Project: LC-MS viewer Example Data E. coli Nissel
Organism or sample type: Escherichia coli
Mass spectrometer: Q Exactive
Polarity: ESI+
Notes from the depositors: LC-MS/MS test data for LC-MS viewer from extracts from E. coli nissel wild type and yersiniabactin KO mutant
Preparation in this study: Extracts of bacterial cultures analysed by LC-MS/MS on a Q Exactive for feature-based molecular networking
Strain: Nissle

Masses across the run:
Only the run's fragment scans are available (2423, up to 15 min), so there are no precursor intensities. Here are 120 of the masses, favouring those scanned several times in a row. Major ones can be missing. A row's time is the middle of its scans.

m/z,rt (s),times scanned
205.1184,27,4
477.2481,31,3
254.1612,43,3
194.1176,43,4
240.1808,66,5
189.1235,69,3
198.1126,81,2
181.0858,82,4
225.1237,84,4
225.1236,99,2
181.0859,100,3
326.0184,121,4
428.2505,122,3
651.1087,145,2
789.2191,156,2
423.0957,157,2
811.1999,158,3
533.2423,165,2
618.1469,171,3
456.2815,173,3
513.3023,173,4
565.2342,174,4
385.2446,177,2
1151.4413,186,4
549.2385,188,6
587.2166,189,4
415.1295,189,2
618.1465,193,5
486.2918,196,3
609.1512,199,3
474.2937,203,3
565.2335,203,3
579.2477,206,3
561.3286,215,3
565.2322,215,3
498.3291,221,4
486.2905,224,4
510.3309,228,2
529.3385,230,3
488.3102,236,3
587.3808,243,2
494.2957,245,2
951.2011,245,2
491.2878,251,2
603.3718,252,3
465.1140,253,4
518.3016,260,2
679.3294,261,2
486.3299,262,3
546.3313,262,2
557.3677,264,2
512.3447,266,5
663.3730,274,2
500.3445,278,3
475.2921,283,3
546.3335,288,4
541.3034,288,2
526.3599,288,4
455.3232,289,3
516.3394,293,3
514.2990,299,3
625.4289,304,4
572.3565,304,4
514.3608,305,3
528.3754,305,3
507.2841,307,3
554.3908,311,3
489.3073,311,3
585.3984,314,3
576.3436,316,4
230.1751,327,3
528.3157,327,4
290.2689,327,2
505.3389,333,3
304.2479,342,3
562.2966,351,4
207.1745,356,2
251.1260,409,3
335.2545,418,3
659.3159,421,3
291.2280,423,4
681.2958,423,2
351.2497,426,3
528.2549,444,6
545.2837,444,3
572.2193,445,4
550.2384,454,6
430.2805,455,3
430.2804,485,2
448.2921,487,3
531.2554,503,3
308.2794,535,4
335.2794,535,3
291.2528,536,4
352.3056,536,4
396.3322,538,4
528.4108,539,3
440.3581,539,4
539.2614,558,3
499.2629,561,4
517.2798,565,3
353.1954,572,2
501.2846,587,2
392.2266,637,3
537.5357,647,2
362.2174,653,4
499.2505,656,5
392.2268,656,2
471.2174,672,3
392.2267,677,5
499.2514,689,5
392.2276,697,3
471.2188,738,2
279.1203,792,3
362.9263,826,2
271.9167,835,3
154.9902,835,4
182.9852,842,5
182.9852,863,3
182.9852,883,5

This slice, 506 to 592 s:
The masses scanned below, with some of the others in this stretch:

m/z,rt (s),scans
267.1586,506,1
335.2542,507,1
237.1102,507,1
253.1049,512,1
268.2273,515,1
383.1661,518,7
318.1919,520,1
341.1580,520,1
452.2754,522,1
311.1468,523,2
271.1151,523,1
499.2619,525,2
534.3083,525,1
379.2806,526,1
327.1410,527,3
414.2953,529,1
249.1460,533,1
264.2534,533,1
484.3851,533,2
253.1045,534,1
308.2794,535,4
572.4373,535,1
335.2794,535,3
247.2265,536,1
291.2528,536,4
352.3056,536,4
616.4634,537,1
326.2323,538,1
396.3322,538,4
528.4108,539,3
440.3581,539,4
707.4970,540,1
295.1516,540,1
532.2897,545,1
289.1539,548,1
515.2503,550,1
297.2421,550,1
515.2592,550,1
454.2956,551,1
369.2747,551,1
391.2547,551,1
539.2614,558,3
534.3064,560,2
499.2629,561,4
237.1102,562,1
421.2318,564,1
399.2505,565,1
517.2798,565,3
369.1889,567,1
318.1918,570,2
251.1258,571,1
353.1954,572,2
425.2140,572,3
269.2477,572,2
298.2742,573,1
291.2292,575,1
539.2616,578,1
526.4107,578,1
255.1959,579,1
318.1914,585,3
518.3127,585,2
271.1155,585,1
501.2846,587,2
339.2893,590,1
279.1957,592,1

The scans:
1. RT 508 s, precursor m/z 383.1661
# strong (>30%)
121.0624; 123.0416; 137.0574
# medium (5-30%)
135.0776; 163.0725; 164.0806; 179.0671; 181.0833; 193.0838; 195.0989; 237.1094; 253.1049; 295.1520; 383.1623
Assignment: Ion C17H28NaO8+, likely [M+Na]+ of C17H28O8; structure open. Estimated probability 0.82.
Fragment ions:
  295.1520 C14H24NaO5+ loss of C3H4O3
  253.1049 C11H18NaO5+
  237.1094 C11H18NaO4+
  195.0989 C9H16NaO3+
  193.0838 C9H14NaO3+
  181.0833 C8H14NaO3+
  179.0671 C8H12NaO3+
  163.0725 C8H12NaO2+
  137.0574 C6H10NaO2+
  135.0776 C7H12NaO+
  123.0416 C5H8NaO2+
  121.0624 C6H10NaO+

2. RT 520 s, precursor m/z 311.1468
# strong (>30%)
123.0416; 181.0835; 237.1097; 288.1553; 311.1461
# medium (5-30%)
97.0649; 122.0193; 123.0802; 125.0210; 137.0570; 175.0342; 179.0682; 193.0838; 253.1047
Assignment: Ion C14H24NaO6+, likely [M+Na]+ of C14H24O6; structure open. Estimated probability 0.83.
Fragment ions:
  311.1461 precursor
  253.1047 C11H18NaO5+ loss of C3H6O
  237.1097 C11H18NaO4+ loss of C3H6O2
  193.0838 C9H14NaO3+
  181.0835 C8H14NaO3+
  179.0682 C8H12NaO3+
  137.0570 C6H10NaO2+
  125.0210 C4H6NaO3+
  123.0802 C8H11O+
  123.0416 C5H8NaO2+
  97.0649 C6H9O+

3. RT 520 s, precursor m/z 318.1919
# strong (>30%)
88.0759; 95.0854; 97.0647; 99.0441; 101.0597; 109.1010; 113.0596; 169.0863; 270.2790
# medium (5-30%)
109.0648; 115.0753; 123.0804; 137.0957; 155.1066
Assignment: Best ion formula, uncertain: C15H28NO6+. Estimated probability 0.75.
Fragment ions:
  169.0863 C9H13O3+
  155.1066 C9H15O2+
  137.0957 C9H13O+
  123.0804 C8H11O+
  115.0753 C6H11O2+
  113.0596 C6H9O2+
  109.1010 C8H13+
  109.0648 C7H9O+
  101.0597 C5H9O2+
  99.0441 C5H7O2+
  97.0647 C6H9O+
  95.0854 C7H11+

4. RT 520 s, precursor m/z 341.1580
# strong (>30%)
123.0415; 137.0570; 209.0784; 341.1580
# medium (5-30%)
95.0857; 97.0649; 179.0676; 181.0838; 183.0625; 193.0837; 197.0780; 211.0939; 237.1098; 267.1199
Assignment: Ion C15H26NaO7+, likely [M+Na]+ of C15H26O7; structure open. Estimated probability 0.74.
Fragment ions:
  341.1580 precursor
  267.1199 C12H20NaO5+ loss of C3H6O2
  237.1098 C11H18NaO4+
  211.0939 C9H16NaO4+
  209.0784 C9H14NaO4+
  197.0780 C8H14NaO4+
  193.0837 C9H14NaO3+
  183.0625 C7H12NaO4+
  181.0838 C8H14NaO3+
  179.0676 C8H12NaO3+
  137.0570 C6H10NaO2+
  123.0415 C5H8NaO2+
  97.0649 C6H9O+
  95.0857 C7H11+

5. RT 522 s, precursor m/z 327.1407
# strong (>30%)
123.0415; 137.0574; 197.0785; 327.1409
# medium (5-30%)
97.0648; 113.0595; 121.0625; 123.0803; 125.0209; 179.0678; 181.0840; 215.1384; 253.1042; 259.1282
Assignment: Ion C14H24NaO7+, likely [M+Na]+ of C14H24O7; structure open. Estimated probability 0.84.
Fragment ions:
  327.1409 precursor
  253.1042 C11H18NaO5+ loss of C3H6O2
  197.0785 C8H14NaO4+
  181.0840 C8H14NaO3+
  179.0678 C8H12NaO3+
  137.0574 C6H10NaO2+
  125.0209 C4H6NaO3+
  123.0803 C8H11O+
  123.0415 C5H8NaO2+
  121.0625 C6H10NaO+
  113.0595 C6H9O2+
  97.0648 C6H9O+

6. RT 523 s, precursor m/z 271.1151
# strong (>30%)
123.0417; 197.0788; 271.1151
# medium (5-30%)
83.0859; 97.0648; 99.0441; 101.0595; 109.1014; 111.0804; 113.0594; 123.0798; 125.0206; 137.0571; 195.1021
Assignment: Ion C11H20NaO6+, likely [M+Na]+ of C11H20O6; structure open. Estimated probability 0.76.
Fragment ions:
  271.1151 precursor
  197.0788 C8H14NaO4+ loss of C3H6O2
  195.1021 C11H15O3+
  137.0571 C6H10NaO2+
  125.0206 C4H6NaO3+
  123.0798 C8H11O+
  123.0417 C5H8NaO2+
  113.0594 C6H9O2+
  111.0804 C7H11O+
  109.1014 C8H13+
  101.0595 C5H9O2+
  99.0441 C5H7O2+
  97.0648 C6H9O+
  83.0859 C6H11+

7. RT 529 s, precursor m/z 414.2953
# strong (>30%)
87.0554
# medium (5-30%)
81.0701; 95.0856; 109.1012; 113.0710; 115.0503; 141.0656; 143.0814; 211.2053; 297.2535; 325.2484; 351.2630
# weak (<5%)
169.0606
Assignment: Ion C21H40N3O5+, likely [M+H]+ of C21H39N3O5; structure open. Estimated probability 0.82. Class: Carboxylic acids and derivatives.
Fragment ions:
  351.2630 C20H35N2O3+ loss of CH5NO2
  325.2484 C18H33N2O3+ loss of C3H7NO2
  297.2535 C17H33N2O2+
  211.2053 C14H27O+
  169.0606 C7H9N2O3+
  143.0814 C6H11N2O2+
  141.0656 C6H9N2O2+
  115.0503 C4H7N2O2+
  113.0710 C5H9N2O+
  109.1012 C8H13+
  95.0856 C7H11+
  87.0554 C3H7N2O+
  81.0701 C6H9+

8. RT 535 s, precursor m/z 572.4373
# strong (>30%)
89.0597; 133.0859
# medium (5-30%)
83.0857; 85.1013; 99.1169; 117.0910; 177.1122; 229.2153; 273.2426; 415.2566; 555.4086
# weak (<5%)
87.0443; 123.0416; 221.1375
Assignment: Tentatively CCCCCCCCCCOCCOCCOCCOCCOCCOCCOCCOCCOCCO or a related isomer (C28H58O10, [M+NH4]+). Estimated probability 0.51.
Fragment ions:
  555.4086 C28H59O10+ loss of NH3
  273.2426 C16H33O3+
  221.1375 C10H21O5+
  177.1122 C8H17O4+
  133.0859 C6H13O3+
  117.0910 C6H13O2+
  99.1169 C7H15+
  89.0597 C4H9O2+
  87.0443 C4H7O2+
  85.1013 C6H13+
  83.0857 C6H11+

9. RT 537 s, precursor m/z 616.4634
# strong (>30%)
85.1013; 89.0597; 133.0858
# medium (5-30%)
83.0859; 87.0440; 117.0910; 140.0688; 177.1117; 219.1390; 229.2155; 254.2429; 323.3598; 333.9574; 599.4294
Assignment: Tentatively CCCCCCCCCCOCCOCCOCCOCCOCCOCCOCCOCCOCCOCCO or a related isomer (C30H62O11, [M+NH4]+). Estimated probability 0.60.
Fragment ions:
  229.2155 C14H29O2+
  219.1390 C14H19O2+
  177.1117 C8H17O4+
  133.0858 C6H13O3+
  117.0910 C6H13O2+
  89.0597 C4H9O2+
  87.0440 C4H7O2+
  85.1013 C6H13+
  83.0859 C6H11+

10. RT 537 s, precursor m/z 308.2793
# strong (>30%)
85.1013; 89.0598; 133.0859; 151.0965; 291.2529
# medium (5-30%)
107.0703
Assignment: Tentatively 2-[2-(2-decoxyethoxy)ethoxy]ethanol, CCCCCCCCCCOCCOCCOCCO or a related isomer (C16H34O4, [M+NH4]+). Estimated probability 0.56. Class: Organooxygen compounds.
Fragment ions:
  291.2529 C16H35O4+ loss of NH3
  151.0965 C6H15O4+
  107.0703 C4H11O3+
  85.1013 C6H13+

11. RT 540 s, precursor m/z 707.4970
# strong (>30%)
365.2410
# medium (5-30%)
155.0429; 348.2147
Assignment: Ranked ion formulas (unconfirmed): C41H68N2NaO6+ 0.11. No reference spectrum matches.

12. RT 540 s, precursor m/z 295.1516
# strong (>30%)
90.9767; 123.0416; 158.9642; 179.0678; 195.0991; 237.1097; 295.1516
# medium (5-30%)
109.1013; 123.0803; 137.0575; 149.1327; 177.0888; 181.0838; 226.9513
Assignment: Best ion formula, uncertain: C14H24NaO5+. Estimated probability 0.58.
Fragment ions:
  295.1516 precursor
  237.1097 C11H18NaO4+ loss of C3H6O
  195.0991 C9H16NaO3+
  181.0838 C8H14NaO3+
  179.0678 C8H12NaO3+
  177.0888 C9H14NaO2+
  149.1327 C11H17+
  137.0575 C6H10NaO2+
  123.0803 C8H11O+
  123.0416 C5H8NaO2+
  109.1013 C8H13+

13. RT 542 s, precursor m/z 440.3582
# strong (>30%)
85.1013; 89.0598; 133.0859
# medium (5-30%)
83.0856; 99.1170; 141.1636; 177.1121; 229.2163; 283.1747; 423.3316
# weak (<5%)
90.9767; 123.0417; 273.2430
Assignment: Ion C22H50NO7+, likely [M+NH4]+ of C22H46O7; structure open. Estimated probability 0.98.
Chance of each structure for C22H46O7 [M+NH4]+:
  CCCCCCCCCCOCCOCCOCCOCCOCCOCCO: 45%
  CC(C)CCCCCCCOCCOCCOCCOCCOCCOCCO: 6%
  not listed: 49%
Fragment ions:
  423.3316 C22H47O7+ loss of NH3
  283.1747 C12H27O7+
  229.2163 C14H29O2+
  177.1121 C8H17O4+
  141.1636 C10H21+
  133.0859 C6H13O3+
  99.1170 C7H15+
  89.0598 C4H9O2+
  85.1013 C6H13+
  83.0856 C6H11+

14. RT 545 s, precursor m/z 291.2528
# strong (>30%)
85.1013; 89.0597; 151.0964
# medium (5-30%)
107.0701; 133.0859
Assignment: Comes out with scan 10, and together they fit one molecule, C16H34O4, as [M+NH4]+ there and [M+H]+ here. The ion is then C16H35O4+.
Fragment ions:
  151.0964 C6H15O4+
  107.0701 C4H11O3+
  85.1013 C6H13+

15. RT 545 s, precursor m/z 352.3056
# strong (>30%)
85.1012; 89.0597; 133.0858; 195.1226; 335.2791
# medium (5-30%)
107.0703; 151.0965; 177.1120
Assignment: Ion C18H42NO5+, likely [M+NH4]+ of C18H38O5; structure open. Estimated probability 0.99.
Chance of each structure for C18H38O5 [M+NH4]+:
  2-[2-[2-(2-decoxyethoxy)ethoxy]ethoxy]ethanol, CCCCCCCCCCOCCOCCOCCOCCO: 37%
  2-[2-[2-[2-(8-methylnonoxy)ethoxy]ethoxy]ethoxy]ethanol, CC(C)CCCCCCCOCCOCCOCCOCCO: 5%
  not listed: 58%
Fragment ions:
  335.2791 C18H39O5+ loss of NH3
  195.1226 C8H19O5+
  151.0965 C6H15O4+
  107.0703 C4H11O3+
  85.1012 C6H13+

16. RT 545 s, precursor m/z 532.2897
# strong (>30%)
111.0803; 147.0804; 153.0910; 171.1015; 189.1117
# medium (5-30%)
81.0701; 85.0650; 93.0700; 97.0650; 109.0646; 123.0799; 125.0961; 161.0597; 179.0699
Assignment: Ion C29H42NO8+, likely [M+NH4]+ of C29H38O8; structure open. Estimated probability 0.79.
Fragment ions:
  189.1117 C9H17O4+
  179.0699 C10H11O3+
  171.1015 C9H15O3+
  161.0597 C10H9O2+
  153.0910 C9H13O2+
  147.0804 C10H11O+
  125.0961 C8H13O+
  123.0799 C8H11O+
  111.0803 C7H11O+
  109.0646 C7H9O+
  97.0650 C6H9O+
  93.0700 C7H9+
  85.0650 C5H9O+
  81.0701 C6H9+

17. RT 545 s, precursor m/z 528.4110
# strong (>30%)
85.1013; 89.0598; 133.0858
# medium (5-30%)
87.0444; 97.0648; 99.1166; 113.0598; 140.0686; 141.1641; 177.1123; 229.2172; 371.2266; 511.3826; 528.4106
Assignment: Ion C26H58NO9+, likely [M+NH4]+ of C26H54O9; structure open. Estimated probability 0.97.
Chance of each structure for C26H54O9 [M+NH4]+:
  CCCCCCCCCCOCCOCCOCCOCCOCCOCCOCCOCCO: 46%
  CC(C)CCCCCCCOCCOCCOCCOCCOCCOCCOCCOCCO: 5%
  not listed: 49%
Fragment ions:
  528.4106 precursor
  511.3826 C26H55O9+ loss of NH3
  371.2266 C16H35O9+
  229.2172 C14H29O2+
  177.1123 C8H17O4+
  141.1641 C10H21+
  133.0858 C6H13O3+
  113.0598 C6H9O2+
  99.1166 C7H15+
  97.0648 C6H9O+
  89.0598 C4H9O2+
  87.0444 C4H7O2+
  85.1013 C6H13+

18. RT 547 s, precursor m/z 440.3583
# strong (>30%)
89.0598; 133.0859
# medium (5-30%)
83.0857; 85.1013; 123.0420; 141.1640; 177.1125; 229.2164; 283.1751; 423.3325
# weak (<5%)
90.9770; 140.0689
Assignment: Ion C22H50NO7+, likely [M+NH4]+ of C22H46O7; structure open. Estimated probability 0.97.
Chance of each structure for C22H46O7 [M+NH4]+:
  CCCCCCCCCCOCCOCCOCCOCCOCCOCCO: 45%
  CC(C)CCCCCCCOCCOCCOCCOCCOCCOCCO: 6%
  not listed: 49%
Fragment ions:
  423.3325 C22H47O7+ loss of NH3
  283.1751 C12H27O7+
  229.2164 C14H29O2+
  177.1125 C8H17O4+
  141.1640 C10H21+
  133.0859 C6H13O3+
  89.0598 C4H9O2+
  85.1013 C6H13+
  83.0857 C6H11+

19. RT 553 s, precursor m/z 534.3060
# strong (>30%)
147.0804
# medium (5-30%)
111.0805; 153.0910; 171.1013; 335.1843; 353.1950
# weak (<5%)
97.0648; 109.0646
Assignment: Ion C29H44NO8+, likely [M+NH4]+ of C29H40O8; structure open. Estimated probability 0.97.
Fragment ions:
  353.1950 C19H29O6+
  335.1843 C19H27O5+
  171.1013 C9H15O3+
  153.0910 C9H13O2+
  147.0804 C10H11O+
  111.0805 C7H11O+
  109.0646 C7H9O+
  97.0648 C6H9O+

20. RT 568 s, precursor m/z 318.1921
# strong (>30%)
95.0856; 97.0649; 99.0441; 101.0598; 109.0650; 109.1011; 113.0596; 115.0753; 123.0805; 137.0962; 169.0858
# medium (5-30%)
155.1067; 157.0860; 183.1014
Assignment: Ion C15H28NO6+, likely [M+NH4]+ of C15H24O6; structure open. Estimated probability 0.91.
Fragment ions:
  183.1014 C10H15O3+
  169.0858 C9H13O3+
  157.0860 C8H13O3+
  155.1067 C9H15O2+
  137.0962 C9H13O+
  123.0805 C8H11O+
  115.0753 C6H11O2+
  113.0596 C6H9O2+
  109.1011 C8H13+
  109.0650 C7H9O+
  101.0598 C5H9O2+
  99.0441 C5H7O2+
  97.0649 C6H9O+
  95.0856 C7H11+

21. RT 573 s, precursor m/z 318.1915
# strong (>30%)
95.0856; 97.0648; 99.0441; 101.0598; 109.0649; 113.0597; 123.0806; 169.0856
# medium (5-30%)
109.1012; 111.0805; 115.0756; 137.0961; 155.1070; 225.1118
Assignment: Ion C15H28NO6+, likely [M+NH4]+ of C15H24O6; structure open. Estimated probability 0.93.
Fragment ions:
  225.1118 C12H17O4+
  169.0856 C9H13O3+
  155.1070 C9H15O2+
  137.0961 C9H13O+
  123.0806 C8H11O+
  115.0756 C6H11O2+
  113.0597 C6H9O2+
  111.0805 C7H11O+
  109.1012 C8H13+
  109.0649 C7H9O+
  101.0598 C5H9O2+
  99.0441 C5H7O2+
  97.0648 C6H9O+
  95.0856 C7H11+

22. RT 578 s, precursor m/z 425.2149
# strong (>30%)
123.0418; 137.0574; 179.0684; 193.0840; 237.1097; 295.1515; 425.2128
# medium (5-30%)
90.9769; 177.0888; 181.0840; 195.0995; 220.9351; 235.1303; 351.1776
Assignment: Ion C20H34NaO8+, likely [M+Na]+ of C20H34O8; structure open. Estimated probability 0.90.
Fragment ions:
  425.2128 precursor
  351.1776 C17H28NaO6+ loss of C3H6O2
  295.1515 C14H24NaO5+
  237.1097 C11H18NaO4+
  235.1303 C12H20NaO3+
  195.0995 C9H16NaO3+
  193.0840 C9H14NaO3+
  181.0840 C8H14NaO3+
  179.0684 C8H12NaO3+
  177.0888 C9H14NaO2+
  137.0574 C6H10NaO2+
  123.0418 C5H8NaO2+

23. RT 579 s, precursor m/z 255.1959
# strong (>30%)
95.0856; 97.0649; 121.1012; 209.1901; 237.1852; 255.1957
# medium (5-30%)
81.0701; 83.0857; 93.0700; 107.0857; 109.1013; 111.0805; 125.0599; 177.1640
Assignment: Composition C15H27O3+; not identified further. Estimated probability 1.00.
Fragment ions:
  255.1957 precursor
  237.1852 C15H25O2+ loss of H2O
  209.1901 C14H25O+ loss of CH2O2
  177.1640 C13H21+ loss of C2H6O3
  125.0599 C7H9O2+
  121.1012 C9H13+
  111.0805 C7H11O+
  109.1013 C8H13+
  107.0857 C8H11+
  97.0649 C6H9O+
  95.0856 C7H11+
  93.0700 C7H9+
  83.0857 C6H11+
  81.0701 C6H9+

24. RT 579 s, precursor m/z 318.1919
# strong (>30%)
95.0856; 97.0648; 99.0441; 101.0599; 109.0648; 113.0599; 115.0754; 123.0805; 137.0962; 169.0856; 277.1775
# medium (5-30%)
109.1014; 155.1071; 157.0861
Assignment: Ion C15H28NO6+, likely [M+NH4]+ of C15H24O6; structure open. Estimated probability 0.92.
Fragment ions:
  169.0856 C9H13O3+
  157.0861 C8H13O3+
  155.1071 C9H15O2+
  137.0962 C9H13O+
  123.0805 C8H11O+
  115.0754 C6H11O2+
  113.0599 C6H9O2+
  109.1014 C8H13+
  109.0648 C7H9O+
  101.0599 C5H9O2+
  99.0441 C5H7O2+
  97.0648 C6H9O+
  95.0856 C7H11+

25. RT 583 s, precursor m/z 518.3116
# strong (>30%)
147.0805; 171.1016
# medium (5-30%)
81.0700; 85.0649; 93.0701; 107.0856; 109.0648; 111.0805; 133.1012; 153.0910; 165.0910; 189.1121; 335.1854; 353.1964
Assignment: Ion C29H44NO7+, likely [M+NH4]+ of C29H40O7; structure open. Estimated probability 0.95.
Fragment ions:
  353.1964 C19H29O6+
  335.1854 C19H27O5+
  189.1121 C9H17O4+
  171.1016 C9H15O3+
  165.0910 C10H13O2+
  153.0910 C9H13O2+
  147.0805 C10H11O+
  133.1012 C10H13+
  111.0805 C7H11O+
  109.0648 C7H9O+
  107.0856 C8H11+
  93.0701 C7H9+
  85.0649 C5H9O+
  81.0700 C6H9+

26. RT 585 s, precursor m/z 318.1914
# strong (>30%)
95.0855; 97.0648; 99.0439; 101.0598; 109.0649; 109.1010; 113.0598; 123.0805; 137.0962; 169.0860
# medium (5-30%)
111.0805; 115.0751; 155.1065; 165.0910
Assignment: Ion C15H28NO6+, likely [M+NH4]+ of C15H24O6; structure open. Estimated probability 0.91.
Fragment ions:
  169.0860 C9H13O3+
  165.0910 C10H13O2+
  155.1065 C9H15O2+
  137.0962 C9H13O+
  123.0805 C8H11O+
  115.0751 C6H11O2+
  113.0598 C6H9O2+
  111.0805 C7H11O+
  109.1010 C8H13+
  109.0649 C7H9O+
  101.0598 C5H9O2+
  99.0439 C5H7O2+
  97.0648 C6H9O+
  95.0855 C7H11+

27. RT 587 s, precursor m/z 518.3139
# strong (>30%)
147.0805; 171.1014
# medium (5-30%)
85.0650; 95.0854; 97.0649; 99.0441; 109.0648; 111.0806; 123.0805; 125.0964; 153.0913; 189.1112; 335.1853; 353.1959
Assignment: Ion C29H44NO7+, likely [M+NH4]+ of C29H40O7; structure open. Estimated probability 0.94.
Fragment ions:
  353.1959 C19H29O6+
  335.1853 C19H27O5+
  189.1112 C9H17O4+
  171.1014 C9H15O3+
  153.0913 C9H13O2+
  147.0805 C10H11O+
  125.0964 C8H13O+
  123.0805 C8H11O+
  111.0806 C7H11O+
  109.0648 C7H9O+
  99.0441 C5H7O2+
  97.0649 C6H9O+
  95.0854 C7H11+
  85.0650 C5H9O+

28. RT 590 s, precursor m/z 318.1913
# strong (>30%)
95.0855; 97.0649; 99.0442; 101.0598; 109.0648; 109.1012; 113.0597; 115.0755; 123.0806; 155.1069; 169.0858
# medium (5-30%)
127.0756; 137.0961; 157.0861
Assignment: Ion C15H28NO6+, likely [M+NH4]+ of C15H24O6; structure open. Estimated probability 0.93.
Fragment ions:
  169.0858 C9H13O3+
  157.0861 C8H13O3+
  155.1069 C9H15O2+
  137.0961 C9H13O+
  127.0756 C7H11O2+
  123.0806 C8H11O+
  115.0755 C6H11O2+
  113.0597 C6H9O2+
  109.1012 C8H13+
  109.0648 C7H9O+
  101.0598 C5H9O2+
  99.0442 C5H7O2+
  97.0649 C6H9O+
  95.0855 C7H11+

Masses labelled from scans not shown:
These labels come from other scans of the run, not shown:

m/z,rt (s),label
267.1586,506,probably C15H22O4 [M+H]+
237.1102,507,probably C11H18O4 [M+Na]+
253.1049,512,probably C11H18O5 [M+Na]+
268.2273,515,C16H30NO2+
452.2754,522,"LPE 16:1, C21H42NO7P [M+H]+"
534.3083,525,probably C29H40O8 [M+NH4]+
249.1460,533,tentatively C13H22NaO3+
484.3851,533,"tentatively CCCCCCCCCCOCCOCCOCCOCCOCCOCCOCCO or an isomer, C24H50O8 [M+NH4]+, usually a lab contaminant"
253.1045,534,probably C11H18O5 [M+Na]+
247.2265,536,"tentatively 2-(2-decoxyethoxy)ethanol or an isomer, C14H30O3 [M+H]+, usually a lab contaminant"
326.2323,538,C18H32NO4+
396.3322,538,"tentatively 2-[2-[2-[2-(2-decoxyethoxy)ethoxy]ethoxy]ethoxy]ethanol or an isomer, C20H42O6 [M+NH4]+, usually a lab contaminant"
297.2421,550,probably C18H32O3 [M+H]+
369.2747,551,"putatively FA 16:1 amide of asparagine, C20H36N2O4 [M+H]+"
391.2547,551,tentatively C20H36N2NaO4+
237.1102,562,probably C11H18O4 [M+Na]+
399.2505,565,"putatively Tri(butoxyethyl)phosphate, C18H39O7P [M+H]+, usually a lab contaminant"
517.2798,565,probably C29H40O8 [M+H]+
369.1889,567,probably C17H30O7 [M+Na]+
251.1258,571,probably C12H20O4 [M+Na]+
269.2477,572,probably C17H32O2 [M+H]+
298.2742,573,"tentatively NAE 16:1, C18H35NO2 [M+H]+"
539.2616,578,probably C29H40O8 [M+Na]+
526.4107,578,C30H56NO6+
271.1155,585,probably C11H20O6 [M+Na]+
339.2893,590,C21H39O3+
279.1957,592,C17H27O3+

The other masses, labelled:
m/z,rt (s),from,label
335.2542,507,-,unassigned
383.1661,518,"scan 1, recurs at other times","probably C17H28O8 [M+Na]+ (perhaps background, or a peak's tail)"
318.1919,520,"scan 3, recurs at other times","tentatively C15H28NO6+ (perhaps background, or a peak's tail)"
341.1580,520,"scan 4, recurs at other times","probably C15H26O7 [M+Na]+ (perhaps background, or a peak's tail)"
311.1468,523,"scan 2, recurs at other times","probably C14H24O6 [M+Na]+ (perhaps background, or a peak's tail)"
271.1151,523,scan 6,probably C11H20O6 [M+Na]+
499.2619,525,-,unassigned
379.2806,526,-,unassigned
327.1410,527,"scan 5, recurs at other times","probably C14H24O7 [M+Na]+ (perhaps background, or a peak's tail)"
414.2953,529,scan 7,probably C21H39N3O5 [M+H]+
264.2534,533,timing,"probably [M+NH4]+ of the molecule that gives 247.2265 (tentatively 2-(2-decoxyethoxy)ethanol or an isomer), usually a lab contaminant"
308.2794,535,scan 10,"tentatively 2-[2-(2-decoxyethoxy)ethoxy]ethanol or an isomer, C16H34O4 [M+NH4]+, usually a lab contaminant"
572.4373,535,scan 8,"tentatively CCCCCCCCCCOCCOCCOCCOCCOCCOCCOCCOCCOCCO or an isomer, C28H58O10 [M+NH4]+, usually a lab contaminant"
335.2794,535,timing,"probably [M+H]+ of the molecule that gives 352.3056 (C18H38O5), in a PEG-type series, so probably a contaminant"
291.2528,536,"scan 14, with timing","probably [M+H]+ of the molecule that gives 308.2794 (tentatively 2-[2-(2-decoxyethoxy)ethoxy]ethanol or an isomer), usually a lab contaminant"
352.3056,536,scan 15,"probably C18H38O5 [M+NH4]+, in a PEG-type series, so probably a contaminant"
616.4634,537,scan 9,"tentatively CCCCCCCCCCOCCOCCOCCOCCOCCOCCOCCOCCOCCOCCO or an isomer, C30H62O11 [M+NH4]+, usually a lab contaminant"
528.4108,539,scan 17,"probably C26H54O9 [M+NH4]+, in a PEG-type series, so probably a contaminant"
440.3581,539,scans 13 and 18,"probably C22H46O7 [M+NH4]+, in a PEG-type series, so probably a contaminant"
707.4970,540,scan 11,unassigned
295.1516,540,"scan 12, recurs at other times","tentatively C14H24NaO5+ (perhaps background, or a peak's tail)"
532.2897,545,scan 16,probably C29H38O8 [M+NH4]+
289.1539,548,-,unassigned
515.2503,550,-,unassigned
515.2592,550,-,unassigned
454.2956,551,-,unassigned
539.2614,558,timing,probably [M+Na]+ of the molecule that gives 534.3064 (C29H40O8)
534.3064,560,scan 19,probably C29H40O8 [M+NH4]+
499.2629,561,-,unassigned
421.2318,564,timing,"probably [M+Na]+ of the molecule that gives 399.2505 (putatively Tri(butoxyethyl)phosphate), usually a lab contaminant"
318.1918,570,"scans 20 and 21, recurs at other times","probably C15H24O6 [M+NH4]+ (perhaps background, or a peak's tail)"
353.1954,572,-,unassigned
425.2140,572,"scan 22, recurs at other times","probably C20H34O8 [M+Na]+ (perhaps background, or a peak's tail)"
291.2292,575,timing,probably [M+Na]+ of the molecule that gives 269.2477 (C17H32O2)
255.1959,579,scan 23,C15H27O3+
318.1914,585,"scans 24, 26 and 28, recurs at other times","probably C15H24O6 [M+NH4]+ (perhaps background, or a peak's tail)"
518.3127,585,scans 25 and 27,probably C29H40O7 [M+NH4]+
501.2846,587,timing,probably [M+H]+ of the molecule that gives 518.3127 (C29H40O7)

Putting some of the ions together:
- At 535 s, 2 masses probably come from one molecule, tentatively 2-[2-(2-decoxyethoxy)ethoxy]ethanol or an isomer (C16H34O4), usually a lab contaminant: 308.2794 [M+NH4]+ and 291.2528 [M+H]+.
- At 536 s, 2 masses probably come from one molecule, tentatively 2-(2-decoxyethoxy)ethanol or an isomer (C14H30O3), usually a lab contaminant: 247.2265 [M+H]+ and 264.2534 [M+NH4]+.
- At 536 s, 2 masses probably come from one molecule, C18H38O5, in a PEG-type series, so probably a contaminant: 352.3056 [M+NH4]+ and 335.2794 [M+H]+.
- At 560 s, 2 masses probably come from one molecule, C29H40O8: 534.3064 [M+NH4]+ and 539.2614 [M+Na]+.
- At 565 s, 2 masses probably come from one molecule, putatively Tri(butoxyethyl)phosphate (C18H39O7P), usually a lab contaminant: 399.2505 [M+H]+ and 421.2318 [M+Na]+.
- At 572 s, 2 masses probably come from one molecule, C17H32O2: 269.2477 [M+H]+ and 291.2292 [M+Na]+.
- At 585 s, 2 masses probably come from one molecule, C29H40O7: 518.3127 [M+NH4]+ and 501.2846 [M+H]+.